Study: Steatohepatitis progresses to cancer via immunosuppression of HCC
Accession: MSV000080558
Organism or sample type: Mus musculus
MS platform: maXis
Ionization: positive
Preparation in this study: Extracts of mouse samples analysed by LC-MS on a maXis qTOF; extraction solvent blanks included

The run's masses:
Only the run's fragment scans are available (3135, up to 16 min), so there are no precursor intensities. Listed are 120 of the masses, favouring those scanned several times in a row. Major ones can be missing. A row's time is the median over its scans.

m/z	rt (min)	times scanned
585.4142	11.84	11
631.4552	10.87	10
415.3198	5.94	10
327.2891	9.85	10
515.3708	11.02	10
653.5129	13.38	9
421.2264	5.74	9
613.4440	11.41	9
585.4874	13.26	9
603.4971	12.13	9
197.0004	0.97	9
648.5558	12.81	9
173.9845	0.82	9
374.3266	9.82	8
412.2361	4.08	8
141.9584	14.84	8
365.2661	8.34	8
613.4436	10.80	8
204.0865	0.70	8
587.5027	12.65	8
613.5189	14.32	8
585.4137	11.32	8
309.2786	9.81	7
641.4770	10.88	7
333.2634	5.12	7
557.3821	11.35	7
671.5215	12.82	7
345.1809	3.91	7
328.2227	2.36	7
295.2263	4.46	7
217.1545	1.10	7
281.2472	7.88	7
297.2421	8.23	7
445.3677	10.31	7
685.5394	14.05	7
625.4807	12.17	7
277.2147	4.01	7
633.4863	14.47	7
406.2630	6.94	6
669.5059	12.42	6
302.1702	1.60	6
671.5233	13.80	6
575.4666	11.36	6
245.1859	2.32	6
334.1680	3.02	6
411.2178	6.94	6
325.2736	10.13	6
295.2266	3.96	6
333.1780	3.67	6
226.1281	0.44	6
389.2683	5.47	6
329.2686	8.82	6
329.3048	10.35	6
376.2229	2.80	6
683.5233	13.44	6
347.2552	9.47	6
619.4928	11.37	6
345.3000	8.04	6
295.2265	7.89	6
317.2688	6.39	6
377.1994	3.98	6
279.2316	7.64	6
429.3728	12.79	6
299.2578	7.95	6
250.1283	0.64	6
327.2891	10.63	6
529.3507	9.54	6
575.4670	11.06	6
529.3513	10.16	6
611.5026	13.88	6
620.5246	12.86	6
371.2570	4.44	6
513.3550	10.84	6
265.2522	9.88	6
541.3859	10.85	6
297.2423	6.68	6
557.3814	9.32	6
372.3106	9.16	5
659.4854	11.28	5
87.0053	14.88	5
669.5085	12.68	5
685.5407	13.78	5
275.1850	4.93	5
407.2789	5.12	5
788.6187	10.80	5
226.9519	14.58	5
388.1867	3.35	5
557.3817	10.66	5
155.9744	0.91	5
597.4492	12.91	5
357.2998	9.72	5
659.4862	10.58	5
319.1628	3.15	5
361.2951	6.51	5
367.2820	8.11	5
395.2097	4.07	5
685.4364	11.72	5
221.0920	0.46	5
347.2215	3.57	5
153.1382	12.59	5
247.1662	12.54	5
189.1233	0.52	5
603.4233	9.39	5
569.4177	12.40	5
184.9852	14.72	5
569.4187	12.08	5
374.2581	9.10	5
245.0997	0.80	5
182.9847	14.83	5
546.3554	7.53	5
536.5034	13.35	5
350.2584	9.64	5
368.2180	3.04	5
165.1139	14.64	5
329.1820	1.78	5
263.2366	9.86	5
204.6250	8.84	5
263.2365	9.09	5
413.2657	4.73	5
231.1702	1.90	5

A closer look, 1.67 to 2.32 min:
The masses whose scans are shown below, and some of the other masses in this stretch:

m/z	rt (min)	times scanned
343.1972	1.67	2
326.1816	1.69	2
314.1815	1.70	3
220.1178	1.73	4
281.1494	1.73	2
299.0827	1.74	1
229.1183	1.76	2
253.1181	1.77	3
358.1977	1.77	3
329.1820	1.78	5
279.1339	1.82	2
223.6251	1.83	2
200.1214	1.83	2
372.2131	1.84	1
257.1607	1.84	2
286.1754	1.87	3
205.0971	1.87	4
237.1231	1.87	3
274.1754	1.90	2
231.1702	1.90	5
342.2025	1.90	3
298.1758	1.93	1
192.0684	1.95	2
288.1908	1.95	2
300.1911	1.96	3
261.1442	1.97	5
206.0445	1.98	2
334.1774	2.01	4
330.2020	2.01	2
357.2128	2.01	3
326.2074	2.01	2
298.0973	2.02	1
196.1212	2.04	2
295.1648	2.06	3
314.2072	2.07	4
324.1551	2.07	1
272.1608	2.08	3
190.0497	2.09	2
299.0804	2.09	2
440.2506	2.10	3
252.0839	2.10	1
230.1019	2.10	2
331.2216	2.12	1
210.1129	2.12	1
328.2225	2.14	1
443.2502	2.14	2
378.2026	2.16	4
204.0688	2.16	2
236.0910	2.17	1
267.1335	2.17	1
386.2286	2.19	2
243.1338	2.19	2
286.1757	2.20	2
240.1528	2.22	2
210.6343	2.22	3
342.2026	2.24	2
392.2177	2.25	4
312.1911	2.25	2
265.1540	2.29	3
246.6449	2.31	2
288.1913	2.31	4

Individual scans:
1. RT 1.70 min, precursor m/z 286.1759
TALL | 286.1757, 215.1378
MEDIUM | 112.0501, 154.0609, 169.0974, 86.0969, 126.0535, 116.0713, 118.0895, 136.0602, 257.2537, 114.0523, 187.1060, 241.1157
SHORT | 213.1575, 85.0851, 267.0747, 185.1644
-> Tentative composition C13H24N3O4+. This scan alone may not settle the call.

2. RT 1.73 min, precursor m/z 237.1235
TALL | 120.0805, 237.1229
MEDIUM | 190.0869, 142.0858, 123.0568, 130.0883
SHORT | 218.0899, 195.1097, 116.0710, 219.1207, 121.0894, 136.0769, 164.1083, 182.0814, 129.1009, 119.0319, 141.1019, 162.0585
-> Ion C12H17N2O3+, likely [M+H]+ of C12H16N2O3; structure open.
Annotated peaks:
237.1229 C12H17N2O3+ (precursor)
190.0869 C11H12NO2+ (CH5NO lost)
182.0814 C9H12NO3+ (C3H5N lost)
142.0858 C7H12NO2+ (C5H5NO lost)
141.1019 C7H13N2O+ (C5H4O2 lost)
120.0805 C8H10N+ (C4H7NO3 lost)
116.0710 C5H10NO2+ (C7H7NO lost)

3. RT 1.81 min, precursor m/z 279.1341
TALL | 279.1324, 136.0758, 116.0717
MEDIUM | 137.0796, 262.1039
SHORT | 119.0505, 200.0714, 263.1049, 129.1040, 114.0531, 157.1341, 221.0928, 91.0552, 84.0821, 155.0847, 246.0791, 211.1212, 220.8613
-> Ion C14H19N2O4+, likely [M+H]+ of C14H18N2O4; structure open. Likely class: Carboxylic acids and derivatives. This scan alone may not settle the call.
Annotated peaks:
279.1324 C14H19N2O4+ (precursor)
200.0714 C12H10NO2+
136.0758 C8H10NO+ (C6H9NO3 lost)

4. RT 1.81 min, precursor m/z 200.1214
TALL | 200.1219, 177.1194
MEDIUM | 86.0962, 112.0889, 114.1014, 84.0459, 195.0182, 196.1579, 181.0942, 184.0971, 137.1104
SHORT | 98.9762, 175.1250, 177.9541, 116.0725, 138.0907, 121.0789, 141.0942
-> Small ions: 86.0962 C5H12N+. Often a marker: 86.0962 (leucine or isoleucine immonium); isomers are possible.

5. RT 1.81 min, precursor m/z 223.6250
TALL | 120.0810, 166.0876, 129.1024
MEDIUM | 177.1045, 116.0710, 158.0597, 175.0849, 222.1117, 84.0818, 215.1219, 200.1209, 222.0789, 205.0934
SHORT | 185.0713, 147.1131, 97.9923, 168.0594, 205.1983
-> No annotation.

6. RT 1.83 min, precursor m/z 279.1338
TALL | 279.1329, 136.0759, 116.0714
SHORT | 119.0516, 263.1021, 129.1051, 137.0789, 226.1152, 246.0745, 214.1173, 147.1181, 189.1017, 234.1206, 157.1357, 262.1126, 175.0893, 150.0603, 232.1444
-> [M+H]+ of C14H18N2O4; probably tyrosyl-proline, NC(Cc1ccc(O)cc1)C(=O)N1CCCC1C(=O)O or a near isomer. Likely class: Carboxylic acids and derivatives.
Annotated peaks:
279.1329 C14H19N2O4+ (precursor)
263.1021 C13H15N2O4+ (CH4 lost)
189.1017 C11H13N2O+ (C3H6O3 lost)
136.0759 C8H10NO+ (C6H9NO3 lost)
116.0714 C5H10NO2+ (C9H9NO2 lost)
Chance of each structure for C14H18N2O4 [M+H]+:
tyrosyl-proline, NC(Cc1ccc(O)cc1)C(=O)N1CCCC1C(=O)O 0.43
none of these 0.57

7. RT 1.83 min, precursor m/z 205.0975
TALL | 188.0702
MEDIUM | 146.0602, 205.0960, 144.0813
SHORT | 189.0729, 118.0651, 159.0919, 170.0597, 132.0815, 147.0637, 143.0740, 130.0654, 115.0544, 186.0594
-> C11H12N2O2, seen as [M+H]+. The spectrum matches Tryptophan, NC(Cc1c[nH]c2ccccc12)C(=O)O (MSI level 2). The isomer O=C(O)CNCc1c[nH]c2ccccc12 fits about as well. Compound class: Organoheterocyclic compounds > Indoles and derivatives.
Annotated peaks:
205.0960 C11H13N2O2+ (precursor)
188.0702 C11H10NO2+ (NH3 lost)
170.0597 C11H8NO+ (H2O + NH3 lost)
159.0919 C10H11N2+ (CH2O2 lost)
146.0602 C9H8NO+ (C2H5NO lost)
144.0813 C10H10N+ (CH3NO2 lost)
132.0815 C9H10N+ (C2H3NO2 lost)
130.0654 C9H8N+ (C2H5NO2 lost)
118.0651 C8H8N+ (C3H5NO2 lost)
115.0544 C9H7+ (C2H6N2O2 lost)

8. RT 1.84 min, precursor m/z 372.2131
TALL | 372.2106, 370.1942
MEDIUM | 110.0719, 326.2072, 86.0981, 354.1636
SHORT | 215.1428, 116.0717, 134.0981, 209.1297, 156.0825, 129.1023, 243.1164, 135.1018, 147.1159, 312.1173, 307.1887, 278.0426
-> Losses from the precursor: CH2O2 to 326.2072. Small ions: 135.1018 C6H15O3+.

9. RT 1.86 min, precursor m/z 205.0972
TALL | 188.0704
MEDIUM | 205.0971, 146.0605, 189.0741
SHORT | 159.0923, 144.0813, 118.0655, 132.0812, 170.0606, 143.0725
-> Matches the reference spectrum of Tryptophan. Formula C11H12N2O2, ion [M+H]+, structure NC(Cc1c[nH]c2ccccc12)C(=O)O. Alternative with the same formula: O=C(O)CNCc1c[nH]c2ccccc12.
Annotated peaks:
205.0971 C11H13N2O2+ (precursor)
188.0704 C11H10NO2+ (NH3 lost)
170.0606 C11H8NO+ (H2O + NH3 lost)
159.0923 C10H11N2+ (CH2O2 lost)
146.0605 C9H8NO+ (C2H5NO lost)
144.0813 C10H10N+ (CH3NO2 lost)
132.0812 C9H10N+ (C2H3NO2 lost)
118.0655 C8H8N+ (C3H5NO2 lost)

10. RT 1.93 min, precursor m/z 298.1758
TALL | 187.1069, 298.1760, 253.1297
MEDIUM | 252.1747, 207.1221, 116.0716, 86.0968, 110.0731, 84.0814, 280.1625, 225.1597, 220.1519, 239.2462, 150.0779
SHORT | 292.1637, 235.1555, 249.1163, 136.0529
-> Ion C14H24N3O4+, likely [M+H]+ of C14H23N3O4; structure open.
Annotated peaks:
298.1760 C14H24N3O4+ (precursor)
253.1297 C13H19NO4+•
225.1597 C12H21N2O2+ (C2H3NO2 lost)
187.1069 C8H15N2O3+ (C6H9NO lost)
116.0716 C5H10NO2+ (C9H14N2O2 lost)
86.0968 C5H12N+
84.0814 C5H10N+

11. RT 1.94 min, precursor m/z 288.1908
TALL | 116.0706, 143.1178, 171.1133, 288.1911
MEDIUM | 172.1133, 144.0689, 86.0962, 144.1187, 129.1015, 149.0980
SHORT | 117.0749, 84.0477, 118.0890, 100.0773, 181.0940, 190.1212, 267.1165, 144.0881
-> Ion C13H26N3O4+, likely [M+H]+ of C13H25N3O4; structure open.
Annotated peaks:
288.1911 C13H26N3O4+ (precursor)
171.1133 C8H15N2O2+ (C5H11NO2 lost)
144.0689 C9H8N2+•
143.1178 C7H15N2O+ (C6H11NO3 lost)
129.1015 C6H13N2O+ (C7H13NO3 lost)
116.0706 C5H10NO2+ (C8H16N2O2 lost)
86.0962 C5H12N+
Chance of each structure for C13H25N3O4 [M+H]+:
Gly-Ile-Val, CCC(C)C(NC(=O)CN)C(=O)NC(C(=O)O)C(C)C 0.17
Gly-Leu-Val, CC(C)CC(NC(=O)CN)C(=O)NC(C(=O)O)C(C)C 0.09
Gly-Val-Ile, CCC(C)C(NC(=O)C(NC(=O)CN)C(C)C)C(=O)O 0.03
none of these 0.71

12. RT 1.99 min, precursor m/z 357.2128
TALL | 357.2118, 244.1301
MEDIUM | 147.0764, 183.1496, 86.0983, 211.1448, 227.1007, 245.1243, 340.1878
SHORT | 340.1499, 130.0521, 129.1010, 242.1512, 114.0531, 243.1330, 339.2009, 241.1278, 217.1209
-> Ion C16H29N4O5+, likely [M+H]+ of C16H28N4O5; structure open.
Annotated peaks:
357.2118 C16H29N4O5+ (precursor)
340.1878 C16H26N3O5+ (NH3 lost)
245.1243 C9H17N4O4+ (C7H12O lost)
244.1301 C10H18N3O4+ (C6H11NO lost)
243.1330 C11H19N2O4+ (C5H10N2O lost)
211.1448 C11H19N2O2+ (C5H10N2O3 lost)
183.1496 C10H19N2O+ (C6H10N2O4 lost)
147.0764 C5H11N2O3+
130.0521 C8H6N2+•
Chance of each structure for C16H28N4O5 [M+H]+:
Ile-Pro-Gln, CCC(C)C(N)C(=O)N1CCCC1C(=O)NC(CCC(N)=O)C(=O)O 0.12
Leu-Pro-Gln, CC(C)CC(N)C(=O)N1CCCC1C(=O)NC(CCC(N)=O)C(=O)O 0.12
none of these 0.76

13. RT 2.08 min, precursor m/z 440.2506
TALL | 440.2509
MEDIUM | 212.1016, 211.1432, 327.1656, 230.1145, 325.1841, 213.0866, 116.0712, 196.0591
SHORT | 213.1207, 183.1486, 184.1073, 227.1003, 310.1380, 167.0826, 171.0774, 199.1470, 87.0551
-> Ion C20H34N5O6+, likely [M+H]+ of C20H33N5O6; structure open.
Annotated peaks:
440.2509 C20H34N5O6+ (precursor)
327.1656 C14H23N4O5+ (C6H11NO lost)
230.1145 C9H16N3O4+
227.1003 C8H13N5O3+•
213.0866 C9H13N2O4+
196.0591 C7H8N4O3+•
184.1073 C8H14N3O2+
183.1486 C10H19N2O+
171.0774 C7H11N2O3+
116.0712 C5H10NO2+
87.0551 C3H7N2O+

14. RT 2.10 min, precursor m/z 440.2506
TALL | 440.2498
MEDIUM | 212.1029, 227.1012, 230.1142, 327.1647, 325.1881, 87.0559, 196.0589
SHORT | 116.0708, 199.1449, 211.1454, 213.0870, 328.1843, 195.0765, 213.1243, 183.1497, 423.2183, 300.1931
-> Ion C20H34N5O6+, likely [M+H]+ of C20H33N5O6; structure open.
Annotated peaks:
440.2498 C20H34N5O6+ (precursor)
327.1647 C14H23N4O5+ (C6H11NO lost)
325.1881 C15H25N4O4+ (C5H9NO2 lost)
230.1142 C9H16N3O4+
227.1012 C8H13N5O3+•
213.1243 C10H17N2O3+
213.0870 C9H13N2O4+
212.1029 C9H14N3O3+
211.1454 C11H19N2O2+
199.1449 C10H19N2O2+
196.0589 C7H8N4O3+•
195.0765 C9H11N2O3+
183.1497 C10H19N2O+
116.0708 C5H10NO2+
87.0559 C3H7N2O+

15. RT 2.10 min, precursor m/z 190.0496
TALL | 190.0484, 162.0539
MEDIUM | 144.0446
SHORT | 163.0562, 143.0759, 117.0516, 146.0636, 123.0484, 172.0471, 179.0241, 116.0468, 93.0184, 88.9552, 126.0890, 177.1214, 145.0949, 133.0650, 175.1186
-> Losses from the precursor: CO to 162.0539, CH2O2 to 144.0446.

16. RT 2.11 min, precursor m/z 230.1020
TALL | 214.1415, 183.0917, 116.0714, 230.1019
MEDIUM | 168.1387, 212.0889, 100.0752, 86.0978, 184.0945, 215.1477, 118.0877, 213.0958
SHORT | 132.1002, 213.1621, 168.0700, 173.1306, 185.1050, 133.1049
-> Tentative composition C10H16NO5+. This scan alone may not settle the call.

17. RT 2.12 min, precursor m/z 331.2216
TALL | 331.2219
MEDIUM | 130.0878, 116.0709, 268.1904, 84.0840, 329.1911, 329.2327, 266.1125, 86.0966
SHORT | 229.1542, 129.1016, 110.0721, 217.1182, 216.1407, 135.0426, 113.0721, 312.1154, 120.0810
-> Tentative composition C16H31N2O5+. The call may need more than this one scan.

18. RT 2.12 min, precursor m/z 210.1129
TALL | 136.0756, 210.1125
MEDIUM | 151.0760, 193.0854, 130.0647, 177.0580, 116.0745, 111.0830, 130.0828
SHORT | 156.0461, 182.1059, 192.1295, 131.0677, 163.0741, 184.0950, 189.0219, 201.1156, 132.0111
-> Ion C11H16NO3+, likely [M+H]+ of C11H15NO3; structure open.
Annotated peaks:
210.1125 C11H16NO3+ (precursor)
193.0854 C11H13O3+ (NH3 lost)
151.0760 C9H11O2+ (C2H5NO lost)
136.0756 C8H10NO+ (C3H6O2 lost)
130.0647 C9H8N+

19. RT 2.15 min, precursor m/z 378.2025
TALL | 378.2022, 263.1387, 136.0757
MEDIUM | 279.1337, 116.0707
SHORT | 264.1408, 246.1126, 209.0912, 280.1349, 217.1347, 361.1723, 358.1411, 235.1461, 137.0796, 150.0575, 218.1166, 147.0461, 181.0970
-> [M+H]+ of C19H27N3O5; a weak lead is Val-Tyr-Pro, CC(C)C(N)C(=O)NC(Cc1ccc(O)cc1)C(=O)N1CCCC1C(=O)O or something close to it. Likely class: Carboxylic acids and derivatives.
Annotated peaks:
378.2022 C19H28N3O5+ (precursor)
279.1337 C14H19N2O4+ (C5H9NO lost)
263.1387 C14H19N2O3+ (C5H9NO2 lost)
246.1126 C14H16NO3+ (C5H12N2O2 lost)
218.1166 C13H16NO2+ (C6H12N2O3 lost)
217.1347 C13H17N2O+ (C6H11NO4 lost)
209.0912 C10H13N2O3+ (C9H15NO2 lost)
181.0970 C9H13N2O2+ (C10H15NO3 lost)
136.0757 C8H10NO+
116.0707 C5H10NO2+
Chance of each structure for C19H27N3O5 [M+H]+:
Val-Tyr-Pro, CC(C)C(N)C(=O)NC(Cc1ccc(O)cc1)C(=O)N1CCCC1C(=O)O 0.14
Tyr-Val-Pro, CC(C)C(NC(=O)C(N)Cc1ccc(O)cc1)C(=O)N1CCCC1C(=O)O 0.04
none of these 0.82

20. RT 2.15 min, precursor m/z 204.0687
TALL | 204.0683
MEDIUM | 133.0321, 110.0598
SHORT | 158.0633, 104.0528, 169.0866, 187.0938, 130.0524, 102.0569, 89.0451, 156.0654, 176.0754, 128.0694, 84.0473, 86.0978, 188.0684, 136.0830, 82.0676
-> Ion C8H14NO3S+, likely [M+H]+ of C8H13NO3S; structure open.
Annotated peaks:
204.0683 C8H14NO3S+ (precursor)
158.0633 C7H12NOS+ (CH2O2 lost)
156.0654 C7H10NO3+ (CH4S lost)
133.0321 C5H9O2S+ (C3H5NO lost)
110.0598 C6H8NO+ (C2H6O2S lost)
104.0528 C4H10NS+ (C4H4O3 lost)

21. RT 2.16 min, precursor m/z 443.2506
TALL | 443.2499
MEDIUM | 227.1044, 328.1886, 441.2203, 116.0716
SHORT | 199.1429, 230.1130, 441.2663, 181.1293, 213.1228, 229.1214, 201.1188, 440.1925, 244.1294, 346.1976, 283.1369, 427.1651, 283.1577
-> Ion C20H35N4O7+, likely [M+H]+ of C20H34N4O7; structure open. This scan alone may not settle the call.
Annotated peaks:
443.2499 C20H35N4O7+ (precursor)
346.1976 C15H28N3O6+ (C5H7NO lost)
283.1577 C18H21NO2+•
244.1294 C10H18N3O4+ (C10H17NO3 lost)
230.1130 C9H16N3O4+
227.1044 C13H13N3O+•
213.1228 C10H17N2O3+
181.1293 C5H17N4O3+
116.0716 C5H10NO2+

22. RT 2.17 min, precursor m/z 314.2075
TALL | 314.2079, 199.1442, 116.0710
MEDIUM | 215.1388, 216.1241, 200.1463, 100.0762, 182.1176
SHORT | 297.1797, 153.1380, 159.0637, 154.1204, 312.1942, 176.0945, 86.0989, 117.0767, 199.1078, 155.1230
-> Ion C15H28N3O4+, likely [M+H]+ of C15H27N3O4; structure open. Likely class: Carboxylic acids and derivatives.
Annotated peaks:
314.2079 C15H28N3O4+ (precursor)
297.1797 C15H25N2O4+ (NH3 lost)
216.1241 C10H18NO4+ (C5H10N2 lost)
215.1388 C10H19N2O3+ (C5H9NO lost)
199.1442 C10H19N2O2+ (C5H9NO2 lost)
182.1176 C10H16NO2+ (C5H12N2O2 lost)
153.1380 C9H17N2+ (C6H11NO4 lost)
116.0710 C5H10NO2+ (C10H18N2O2 lost)
100.0762 C5H10NO+

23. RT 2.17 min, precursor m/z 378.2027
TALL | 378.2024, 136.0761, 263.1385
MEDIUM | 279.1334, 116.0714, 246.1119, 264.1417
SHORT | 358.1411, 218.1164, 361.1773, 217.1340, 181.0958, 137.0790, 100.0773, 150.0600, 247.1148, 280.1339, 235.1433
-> [M+H]+ of C19H27N3O5; a weak lead is Val-Tyr-Pro, CC(C)C(N)C(=O)NC(Cc1ccc(O)cc1)C(=O)N1CCCC1C(=O)O or something close to it. Likely class: Carboxylic acids and derivatives.
Annotated peaks:
378.2024 C19H28N3O5+ (precursor)
361.1773 C19H25N2O5+ (NH3 lost)
279.1334 C14H19N2O4+ (C5H9NO lost)
263.1385 C14H19N2O3+ (C5H9NO2 lost)
246.1119 C14H16NO3+ (C5H12N2O2 lost)
235.1433 C13H19N2O2+ (C6H9NO3 lost)
217.1340 C13H17N2O+ (C6H11NO4 lost)
136.0761 C8H10NO+
116.0714 C5H10NO2+
Chance of each structure for C19H27N3O5 [M+H]+:
Val-Tyr-Pro, CC(C)C(N)C(=O)NC(Cc1ccc(O)cc1)C(=O)N1CCCC1C(=O)O 0.13
NCCCCC(=O)NC(Cc1ccc(O)cc1)C(=O)N1CCCC1C(=O)O (in silico) 0.11
Tyr-Val-Pro, CC(C)C(NC(=O)C(N)Cc1ccc(O)cc1)C(=O)N1CCCC1C(=O)O 0.07
none of these 0.69

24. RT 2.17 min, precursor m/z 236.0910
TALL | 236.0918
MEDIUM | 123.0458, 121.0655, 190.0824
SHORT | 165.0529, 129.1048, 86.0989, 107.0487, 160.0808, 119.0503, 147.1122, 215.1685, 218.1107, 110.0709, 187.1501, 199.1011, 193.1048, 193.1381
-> Losses from the precursor: C5H7NO3 to 107.0487. Small ions: 147.1122 C6H15N2O2+, 121.0655 C8H9O+, 110.0709 C5H8N3+. Often a marker: 110.0709 (histidine immonium); isomers are possible.

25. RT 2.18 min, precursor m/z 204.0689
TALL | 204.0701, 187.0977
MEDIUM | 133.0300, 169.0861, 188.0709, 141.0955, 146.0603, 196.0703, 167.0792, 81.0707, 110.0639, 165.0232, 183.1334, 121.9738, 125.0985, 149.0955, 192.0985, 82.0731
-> Tentative composition C8H14NO3S+. This scan alone may not settle the call. Much of the strong signal is not assigned to this ion.

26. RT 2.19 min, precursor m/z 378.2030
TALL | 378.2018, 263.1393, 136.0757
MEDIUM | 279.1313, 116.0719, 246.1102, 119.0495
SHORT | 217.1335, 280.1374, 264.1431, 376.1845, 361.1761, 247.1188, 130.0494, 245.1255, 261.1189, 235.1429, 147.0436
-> [M+H]+ of C19H27N3O5; a weak lead is Val-Tyr-Pro, CC(C)C(N)C(=O)NC(Cc1ccc(O)cc1)C(=O)N1CCCC1C(=O)O or something close to it.
Annotated peaks:
378.2018 C19H28N3O5+ (precursor)
361.1761 C19H25N2O5+ (NH3 lost)
263.1393 C14H19N2O3+ (C5H9NO2 lost)
217.1335 C13H17N2O+ (C6H11NO4 lost)
147.0436 C9H7O2+
136.0757 C8H10NO+
130.0494 C5H8NO3+
119.0495 C8H7O+
Chance of each structure for C19H27N3O5 [M+H]+:
Val-Tyr-Pro, CC(C)C(N)C(=O)NC(Cc1ccc(O)cc1)C(=O)N1CCCC1C(=O)O 0.13
NCCCCC(=O)NC(Cc1ccc(O)cc1)C(=O)N1CCCC1C(=O)O (in silico) 0.11
Tyr-Val-Pro, CC(C)C(NC(=O)C(N)Cc1ccc(O)cc1)C(=O)N1CCCC1C(=O)O 0.07
none of these 0.69

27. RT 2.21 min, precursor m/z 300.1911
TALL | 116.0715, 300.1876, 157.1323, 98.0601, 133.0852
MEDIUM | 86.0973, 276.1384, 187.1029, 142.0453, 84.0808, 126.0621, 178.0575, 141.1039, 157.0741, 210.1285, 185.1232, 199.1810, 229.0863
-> Small ions: 116.0715 C5H10NO2+, 98.0601 C5H8NO+, 86.0973 C5H12N+, 84.0808 C5H10N+. Often a marker: 86.0973 (leucine or isoleucine immonium), 84.0808 (lysine or pipecolate immonium); isomers are possible.

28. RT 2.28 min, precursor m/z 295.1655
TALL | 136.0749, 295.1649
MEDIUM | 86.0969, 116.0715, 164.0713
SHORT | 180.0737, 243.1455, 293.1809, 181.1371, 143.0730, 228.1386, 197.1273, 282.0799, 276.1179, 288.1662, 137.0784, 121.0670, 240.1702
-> [M+H]+ of C15H22N2O4; a weak lead is H-Tyr-Ile-OH, CCC(C)C(NC(=O)C(N)Cc1ccc(O)cc1)C(=O)O or something close to it. Likely class: Carboxylic acids and derivatives.
Annotated peaks:
295.1649 C15H23N2O4+ (precursor)
164.0713 C9H10NO2+ (C6H13NO2 lost)
136.0749 C8H10NO+ (C7H13NO3 lost)
116.0715 C5H10NO2+ (C10H13NO2 lost)
86.0969 C5H12N+

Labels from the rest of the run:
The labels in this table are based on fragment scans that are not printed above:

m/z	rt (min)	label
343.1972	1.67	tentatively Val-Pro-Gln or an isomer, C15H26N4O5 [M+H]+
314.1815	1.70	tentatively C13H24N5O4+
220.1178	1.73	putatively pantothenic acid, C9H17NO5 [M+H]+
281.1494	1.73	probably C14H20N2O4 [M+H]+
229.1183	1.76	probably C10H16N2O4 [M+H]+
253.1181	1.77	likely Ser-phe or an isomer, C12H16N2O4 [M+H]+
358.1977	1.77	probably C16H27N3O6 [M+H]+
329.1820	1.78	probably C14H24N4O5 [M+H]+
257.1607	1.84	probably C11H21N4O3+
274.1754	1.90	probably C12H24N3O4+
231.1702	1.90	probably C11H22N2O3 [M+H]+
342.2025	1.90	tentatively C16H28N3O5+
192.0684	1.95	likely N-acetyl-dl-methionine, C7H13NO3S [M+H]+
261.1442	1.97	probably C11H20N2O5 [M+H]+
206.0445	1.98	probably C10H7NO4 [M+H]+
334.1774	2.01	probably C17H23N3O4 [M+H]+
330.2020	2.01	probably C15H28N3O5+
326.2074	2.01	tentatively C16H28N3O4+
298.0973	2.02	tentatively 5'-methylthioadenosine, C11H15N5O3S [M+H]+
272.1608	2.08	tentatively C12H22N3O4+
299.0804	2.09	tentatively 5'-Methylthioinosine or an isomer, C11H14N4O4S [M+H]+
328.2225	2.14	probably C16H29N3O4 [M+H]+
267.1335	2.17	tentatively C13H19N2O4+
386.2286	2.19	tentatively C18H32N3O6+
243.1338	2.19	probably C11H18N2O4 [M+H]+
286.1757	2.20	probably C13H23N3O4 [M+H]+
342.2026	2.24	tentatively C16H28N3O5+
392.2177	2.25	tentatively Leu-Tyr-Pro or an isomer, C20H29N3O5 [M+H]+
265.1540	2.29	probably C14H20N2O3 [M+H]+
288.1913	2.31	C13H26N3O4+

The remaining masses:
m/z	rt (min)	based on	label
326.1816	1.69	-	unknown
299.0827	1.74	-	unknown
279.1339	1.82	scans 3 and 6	likely tyrosyl-proline or an isomer, C14H18N2O4 [M+H]+
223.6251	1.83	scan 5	unknown
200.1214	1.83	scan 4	unknown
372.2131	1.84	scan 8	unknown
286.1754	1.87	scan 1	tentatively C13H24N3O4+
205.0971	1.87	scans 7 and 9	putatively Tryptophan or an isomer, C11H12N2O2 [M+H]+
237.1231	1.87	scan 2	probably C12H16N2O3 [M+H]+
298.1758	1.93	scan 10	probably C14H23N3O4 [M+H]+
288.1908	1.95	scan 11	probably C13H25N3O4 [M+H]+
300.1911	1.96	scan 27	unknown
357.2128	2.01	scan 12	probably C16H28N4O5 [M+H]+
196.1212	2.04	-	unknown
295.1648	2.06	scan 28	tentatively H-Tyr-Ile-OH or an isomer, C15H22N2O4 [M+H]+
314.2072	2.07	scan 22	probably C15H27N3O4 [M+H]+
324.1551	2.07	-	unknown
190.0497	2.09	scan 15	unknown
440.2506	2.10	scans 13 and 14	probably C20H33N5O6 [M+H]+
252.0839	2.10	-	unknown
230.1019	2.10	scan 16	tentatively C10H16NO5+
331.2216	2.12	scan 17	tentatively C16H31N2O5+
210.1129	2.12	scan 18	probably C11H15NO3 [M+H]+
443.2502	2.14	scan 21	probably C20H34N4O7 [M+H]+
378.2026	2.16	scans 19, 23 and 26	tentatively Val-Tyr-Pro or an isomer, C19H27N3O5 [M+H]+
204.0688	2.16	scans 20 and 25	probably C8H13NO3S [M+H]+
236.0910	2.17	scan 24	unknown
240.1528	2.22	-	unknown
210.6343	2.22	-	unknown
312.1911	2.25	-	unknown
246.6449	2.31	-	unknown